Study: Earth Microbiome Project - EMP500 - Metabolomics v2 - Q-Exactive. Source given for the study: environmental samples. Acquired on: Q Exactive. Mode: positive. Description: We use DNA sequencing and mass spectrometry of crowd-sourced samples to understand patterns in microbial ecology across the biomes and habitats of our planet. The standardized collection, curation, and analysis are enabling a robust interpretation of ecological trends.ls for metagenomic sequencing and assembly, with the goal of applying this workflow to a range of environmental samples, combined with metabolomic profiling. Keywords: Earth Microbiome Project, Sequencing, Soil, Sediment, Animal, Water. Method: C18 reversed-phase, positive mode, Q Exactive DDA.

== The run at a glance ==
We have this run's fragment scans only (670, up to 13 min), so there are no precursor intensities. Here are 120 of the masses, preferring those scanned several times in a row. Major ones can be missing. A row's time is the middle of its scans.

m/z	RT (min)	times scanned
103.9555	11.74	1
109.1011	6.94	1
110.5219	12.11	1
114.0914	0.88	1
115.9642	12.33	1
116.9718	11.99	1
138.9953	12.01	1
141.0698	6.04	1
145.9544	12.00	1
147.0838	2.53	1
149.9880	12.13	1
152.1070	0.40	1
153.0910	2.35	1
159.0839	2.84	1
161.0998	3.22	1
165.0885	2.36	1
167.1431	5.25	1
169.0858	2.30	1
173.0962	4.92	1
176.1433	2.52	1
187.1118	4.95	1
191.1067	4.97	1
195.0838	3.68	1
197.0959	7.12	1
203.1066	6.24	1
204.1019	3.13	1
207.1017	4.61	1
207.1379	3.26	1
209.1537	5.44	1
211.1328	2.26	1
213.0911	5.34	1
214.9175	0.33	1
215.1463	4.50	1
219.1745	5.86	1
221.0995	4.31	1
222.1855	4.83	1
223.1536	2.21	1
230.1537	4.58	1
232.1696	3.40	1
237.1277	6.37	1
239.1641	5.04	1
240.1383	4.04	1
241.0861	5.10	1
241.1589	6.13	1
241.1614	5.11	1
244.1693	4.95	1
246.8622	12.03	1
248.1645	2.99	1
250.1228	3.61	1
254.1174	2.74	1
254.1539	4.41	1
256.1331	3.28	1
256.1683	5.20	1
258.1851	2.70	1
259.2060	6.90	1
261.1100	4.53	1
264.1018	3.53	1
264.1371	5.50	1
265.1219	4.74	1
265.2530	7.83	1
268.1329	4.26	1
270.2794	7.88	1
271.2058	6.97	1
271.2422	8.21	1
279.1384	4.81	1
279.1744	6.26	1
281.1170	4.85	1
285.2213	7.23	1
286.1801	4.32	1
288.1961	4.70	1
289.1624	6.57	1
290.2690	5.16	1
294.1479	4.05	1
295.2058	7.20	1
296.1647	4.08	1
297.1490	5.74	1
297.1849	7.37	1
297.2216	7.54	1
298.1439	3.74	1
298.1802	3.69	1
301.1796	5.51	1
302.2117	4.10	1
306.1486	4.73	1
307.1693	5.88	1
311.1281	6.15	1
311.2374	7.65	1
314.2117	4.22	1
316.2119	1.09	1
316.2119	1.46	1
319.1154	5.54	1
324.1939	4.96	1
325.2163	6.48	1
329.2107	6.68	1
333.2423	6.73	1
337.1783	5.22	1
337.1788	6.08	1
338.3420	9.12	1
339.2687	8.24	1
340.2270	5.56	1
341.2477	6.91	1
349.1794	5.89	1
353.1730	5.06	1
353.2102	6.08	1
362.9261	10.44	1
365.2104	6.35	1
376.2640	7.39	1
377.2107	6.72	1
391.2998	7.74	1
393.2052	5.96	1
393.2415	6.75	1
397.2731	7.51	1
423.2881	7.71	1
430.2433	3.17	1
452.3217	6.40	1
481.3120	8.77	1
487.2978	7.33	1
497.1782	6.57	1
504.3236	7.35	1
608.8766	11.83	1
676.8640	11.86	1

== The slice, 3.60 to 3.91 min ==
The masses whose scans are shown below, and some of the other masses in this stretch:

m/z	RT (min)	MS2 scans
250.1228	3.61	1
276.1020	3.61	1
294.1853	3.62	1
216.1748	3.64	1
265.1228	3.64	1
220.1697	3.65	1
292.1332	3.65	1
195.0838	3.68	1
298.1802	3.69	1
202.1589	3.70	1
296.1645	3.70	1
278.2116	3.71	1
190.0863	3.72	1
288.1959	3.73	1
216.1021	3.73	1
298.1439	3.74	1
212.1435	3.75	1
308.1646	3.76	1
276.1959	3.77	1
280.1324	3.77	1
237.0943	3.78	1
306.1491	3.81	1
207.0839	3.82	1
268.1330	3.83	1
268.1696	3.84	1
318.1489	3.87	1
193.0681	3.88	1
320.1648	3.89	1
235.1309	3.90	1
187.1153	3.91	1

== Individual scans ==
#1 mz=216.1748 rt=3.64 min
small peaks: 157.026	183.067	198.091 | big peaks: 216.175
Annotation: Best ion formula, uncertain: C15H22N+.

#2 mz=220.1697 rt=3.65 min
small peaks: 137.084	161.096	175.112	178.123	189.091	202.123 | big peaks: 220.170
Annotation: Likely formula C14H21NO ([M+H]+, ion C14H22NO+). (p = 0.95).
Structure candidates for C14H21NO [M+H]+, most likely first:
Preclamol, CCCN1CCCC(c2cccc(O)c2)C1 (28%)
other (72%)
Assigned peaks:
220.170 C14H22NO+ (precursor)
178.123 C11H16NO+
175.112 C12H15O+
161.096 C11H13O+
137.084 C8H11NO+•

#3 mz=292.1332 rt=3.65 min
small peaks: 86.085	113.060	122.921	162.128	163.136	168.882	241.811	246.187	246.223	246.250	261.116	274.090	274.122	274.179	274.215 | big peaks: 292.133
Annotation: Best ion formula, uncertain: C19H18NO2+.

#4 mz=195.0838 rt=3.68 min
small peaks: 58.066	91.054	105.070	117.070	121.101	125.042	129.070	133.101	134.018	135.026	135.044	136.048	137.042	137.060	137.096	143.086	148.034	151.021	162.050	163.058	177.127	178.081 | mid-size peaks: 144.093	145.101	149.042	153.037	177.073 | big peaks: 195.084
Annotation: Ion formula C11H15OS+; adduct and structure open. (p = 1.00).
Assigned peaks:
195.084 C11H15OS+ (precursor)
178.081 C11H14S+•
177.073 C11H13S+
162.050 C10H10S+•
153.037 C8H9OS+
151.021 C8H7OS+
149.042 C9H9S+
145.101 C11H13+
144.093 C11H12+•
143.086 C11H11+
137.096 C9H13O+
137.042 C8H9S+
135.026 C8H7S+
133.101 C10H13+
129.070 C10H9+
125.042 C7H9S+
117.070 C9H9+
105.070 C8H9+
91.054 C7H7+

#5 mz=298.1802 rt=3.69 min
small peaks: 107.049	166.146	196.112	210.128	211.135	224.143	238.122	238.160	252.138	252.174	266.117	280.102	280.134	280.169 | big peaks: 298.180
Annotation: Ion formula C19H24NO2+; adduct and structure open. (p = 0.98).
Structure candidates, most likely first:
C=CCC1CCC(CC)(CC(=O)O)C2=NC3=CC=CCC3=C21 as [M+H]+ (7%)
CCCc1cccc2c3c([nH]c12)C(CCC)(CC(=O)O)OCC3 as [M+H-H2O]+ (3%)
other (90%)
Assigned peaks:
298.180 C19H24NO2+ (precursor)
280.169 C19H22NO+
252.174 C18H22N+
252.138 C17H18NO+
238.160 C17H20N+
224.143 C16H18N+
210.128 C15H16N+
196.112 C14H14N+
107.049 C7H7O+

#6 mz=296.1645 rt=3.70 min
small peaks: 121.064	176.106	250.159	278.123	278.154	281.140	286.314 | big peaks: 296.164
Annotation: Ion formula C19H22NO2+; adduct and structure open. (p = 1.00).
Assigned peaks:
296.164 C19H22NO2+ (precursor)
278.154 C19H20NO+
250.159 C18H20N+
176.106 C11H14NO+
121.064 C8H9O+

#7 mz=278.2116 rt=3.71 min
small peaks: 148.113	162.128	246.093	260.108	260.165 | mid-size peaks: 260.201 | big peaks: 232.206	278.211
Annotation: Likely formula C17H27NO2 ([M+H]+, ion C17H28NO2+). (p = 0.95).
Structure candidates for C17H27NO2 [M+H]+, most likely first:
2-(octylamino)-3-phenylpropanoic acid, CCCCCCCCNC(Cc1ccccc1)C(=O)O (14%)
2-methyl-2-[(6-methyl-2-pyridinyl)methyl]nonanoic acid, CCCCCCCC(C)(Cc1cccc(C)n1)C(=O)O (3%)
other (83%)
Assigned peaks:
278.211 C17H28NO2+ (precursor)
260.201 C17H26NO+
232.206 C16H26N+

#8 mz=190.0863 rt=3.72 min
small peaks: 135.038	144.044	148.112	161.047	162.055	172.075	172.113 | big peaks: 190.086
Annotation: Likely formula C11H11NO2 ([M+H]+, ion C11H12NO2+). (p = 0.96).
Structure candidates for C11H11NO2 [M+H]+, most likely first:
CCOC(=O)c1c[nH]c2ccccc12 (11%)
other (89%)
Assigned peaks:
190.086 C11H12NO2+ (precursor)
172.075 C11H10NO+
162.055 C9H8NO2+
161.047 C9H7NO2+•
144.044 C9H6NO+

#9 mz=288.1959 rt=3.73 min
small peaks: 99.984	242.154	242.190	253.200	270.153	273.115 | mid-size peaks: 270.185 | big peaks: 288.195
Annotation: Ion formula C18H26NO2+; adduct and structure open. (p = 1.00).
Assigned peaks:
288.195 C18H26NO2+ (precursor)
270.185 C18H24NO+
242.190 C17H24N+
242.154 C16H20NO+

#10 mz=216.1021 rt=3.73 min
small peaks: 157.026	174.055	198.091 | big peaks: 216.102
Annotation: Likely formula C13H13NO2 ([M+H]+, ion C13H14NO2+). (p = 0.88).
Structure candidates for C13H13NO2 [M+H]+, most likely first:
2-(propan-2-ylamino)naphthalene-1,4-dione, CC(C)NC1=CC(=O)c2ccccc2C1=O (28%)
2-(propylamino)naphthalene-1,4-dione, CCCNC1=CC(=O)c2ccccc2C1=O (10%)
3-hydroxy-2-(propan-2-yliminomethyl)inden-1-one, CC(C)N=CC1=C(O)c2ccccc2C1=O (4%)
other (58%)
Assigned peaks:
216.102 C13H14NO2+ (precursor)
198.091 C13H12NO+
174.055 C10H8NO2+

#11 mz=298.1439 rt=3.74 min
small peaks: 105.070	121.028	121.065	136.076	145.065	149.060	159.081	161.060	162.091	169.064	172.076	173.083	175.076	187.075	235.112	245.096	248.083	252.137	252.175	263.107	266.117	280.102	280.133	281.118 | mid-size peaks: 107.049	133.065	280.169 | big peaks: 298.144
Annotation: Likely formula C18H19NO3 ([M+H]+, ion C18H20NO3+). (p = 0.84).
Assigned peaks:
298.144 C18H20NO3+ (precursor)
281.118 C18H17O3+
280.133 C18H18NO2+
266.117 C17H16NO2+
263.107 C18H15O2+
245.096 C18H13O+
235.112 C17H15O+
187.075 C12H11O2+
175.076 C11H11O2+
173.083 C11H11NO+•
172.076 C11H10NO+
169.064 C12H9O+
162.091 C10H12NO+
161.060 C10H9O2+
159.081 C11H11O+
149.060 C9H9O2+
145.065 C10H9O+
136.076 C8H10NO+
133.065 C9H9O+
121.065 C8H9O+
121.028 C7H5O2+
107.049 C7H7O+
105.070 C8H9+

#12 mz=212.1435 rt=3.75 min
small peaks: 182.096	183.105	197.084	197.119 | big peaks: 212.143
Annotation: Likely formula C15H17N ([M+H]+, ion C15H18N+). (p = 0.88).
Structure candidates, most likely first:
3,5-diethyl-4-phenylpyridine, CCc1cncc(CC)c1-c1ccccc1 as [M+H]+ (7%)
3,5-diethyl-2-phenylpyridine, CCc1cnc(-c2ccccc2)c(CC)c1 as [M+H]+ (3%)
2-(4-ethyl-2-methylphenyl)-1-methylpyridin-1-ium, CCc1ccc(-c2cccc[n+]2C)c(C)c1 as [M]+ (3%)
other (87%)
Assigned peaks:
212.143 C15H18N+ (precursor)
197.119 C14H15N+•
183.105 C13H13N+•
182.096 C13H12N+

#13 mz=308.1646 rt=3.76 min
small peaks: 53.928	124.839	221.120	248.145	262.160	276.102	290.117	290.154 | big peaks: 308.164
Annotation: Best ion formula, uncertain: C20H22NO2+.

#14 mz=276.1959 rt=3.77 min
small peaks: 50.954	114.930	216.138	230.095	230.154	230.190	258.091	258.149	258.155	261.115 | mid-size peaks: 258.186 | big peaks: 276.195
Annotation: Likely formula C17H25NO2 ([M+H]+, ion C17H26NO2+). (p = 0.72).
Assigned peaks:
276.195 C17H26NO2+ (precursor)
258.186 C17H24NO+
230.190 C16H24N+
230.154 C15H20NO+
216.138 C14H18NO+

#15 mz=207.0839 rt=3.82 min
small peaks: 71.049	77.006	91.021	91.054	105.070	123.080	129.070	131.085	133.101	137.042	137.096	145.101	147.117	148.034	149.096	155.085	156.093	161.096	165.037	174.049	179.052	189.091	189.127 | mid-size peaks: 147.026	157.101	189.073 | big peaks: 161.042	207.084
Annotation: Ion formula C12H15OS+; adduct and structure open. (p = 0.98).
Assigned peaks:
207.084 C12H15OS+ (precursor)
189.073 C12H13S+
179.052 C10H11OS+
161.096 C11H13O+
161.042 C10H9S+
157.101 C12H13+
156.093 C12H12+•
149.096 C10H13O+
148.034 C9H8S+•
147.026 C9H7S+
145.101 C11H13+
137.096 C9H13O+
131.085 C10H11+
129.070 C10H9+
71.049 C4H7O+

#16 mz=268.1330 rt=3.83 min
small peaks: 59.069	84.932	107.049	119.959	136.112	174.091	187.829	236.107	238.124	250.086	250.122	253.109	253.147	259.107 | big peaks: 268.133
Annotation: Likely formula C17H17NO2 ([M+H]+, ion C17H18NO2+). (p = 0.74).
Structure candidates for C17H17NO2 [M+H]+, most likely first:
CN(C)c1ccc(C=CC(=O)c2ccc(O)cc2)cc1 (11%)
other (89%)
Assigned peaks:
268.133 C17H18NO2+ (precursor)
253.109 C16H15NO2+•
250.122 C17H16NO+
238.124 C16H16NO+
236.107 C16H14NO+
174.091 C11H12NO+
136.112 C9H14N+
107.049 C7H7O+

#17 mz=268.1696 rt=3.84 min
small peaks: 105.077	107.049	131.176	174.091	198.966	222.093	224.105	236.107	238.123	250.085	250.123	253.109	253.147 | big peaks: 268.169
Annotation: Best ion formula, uncertain: C18H22NO+.

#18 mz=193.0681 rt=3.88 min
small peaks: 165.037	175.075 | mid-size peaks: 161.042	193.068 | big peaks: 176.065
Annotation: Ion formula C11H13OS+; adduct and structure open. (p = 0.96).
Assigned peaks:
193.068 C11H13OS+ (precursor)
176.065 C11H12S+•
161.042 C10H9S+

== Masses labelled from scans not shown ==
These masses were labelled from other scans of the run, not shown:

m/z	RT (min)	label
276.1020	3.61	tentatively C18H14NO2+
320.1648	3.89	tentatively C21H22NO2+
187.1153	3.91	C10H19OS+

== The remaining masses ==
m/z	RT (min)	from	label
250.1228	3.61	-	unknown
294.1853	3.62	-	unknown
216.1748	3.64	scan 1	tentatively C15H22N+
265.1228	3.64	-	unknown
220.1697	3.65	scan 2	probably C14H21NO [M+H]+
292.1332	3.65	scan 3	tentatively C19H18NO2+
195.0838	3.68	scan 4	C11H15OS+
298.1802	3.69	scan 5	C19H24NO2+
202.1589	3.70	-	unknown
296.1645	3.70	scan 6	C19H22NO2+
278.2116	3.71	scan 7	probably C17H27NO2 [M+H]+
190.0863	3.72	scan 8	probably C11H11NO2 [M+H]+
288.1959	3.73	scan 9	C18H26NO2+
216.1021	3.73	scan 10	probably C13H13NO2 [M+H]+
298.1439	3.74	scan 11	probably C18H19NO3 [M+H]+
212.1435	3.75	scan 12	probably C15H17N [M+H]+
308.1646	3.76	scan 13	tentatively C20H22NO2+
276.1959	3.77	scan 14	probably C17H25NO2 [M+H]+
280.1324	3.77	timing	probably [M+H-H2O]+ of the molecule that gives 298.1439 (C18H19NO3)
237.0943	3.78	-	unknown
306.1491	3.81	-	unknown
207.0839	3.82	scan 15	C12H15OS+
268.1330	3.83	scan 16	probably C17H17NO2 [M+H]+
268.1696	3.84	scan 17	tentatively C18H22NO+
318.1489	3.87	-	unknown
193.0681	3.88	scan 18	C11H13OS+
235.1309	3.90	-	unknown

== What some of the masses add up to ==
- At 3.74 min, 2 masses probably come from one molecule, C18H19NO3: 298.1439 [M+H]+ and 280.1324 [M+H-H2O]+.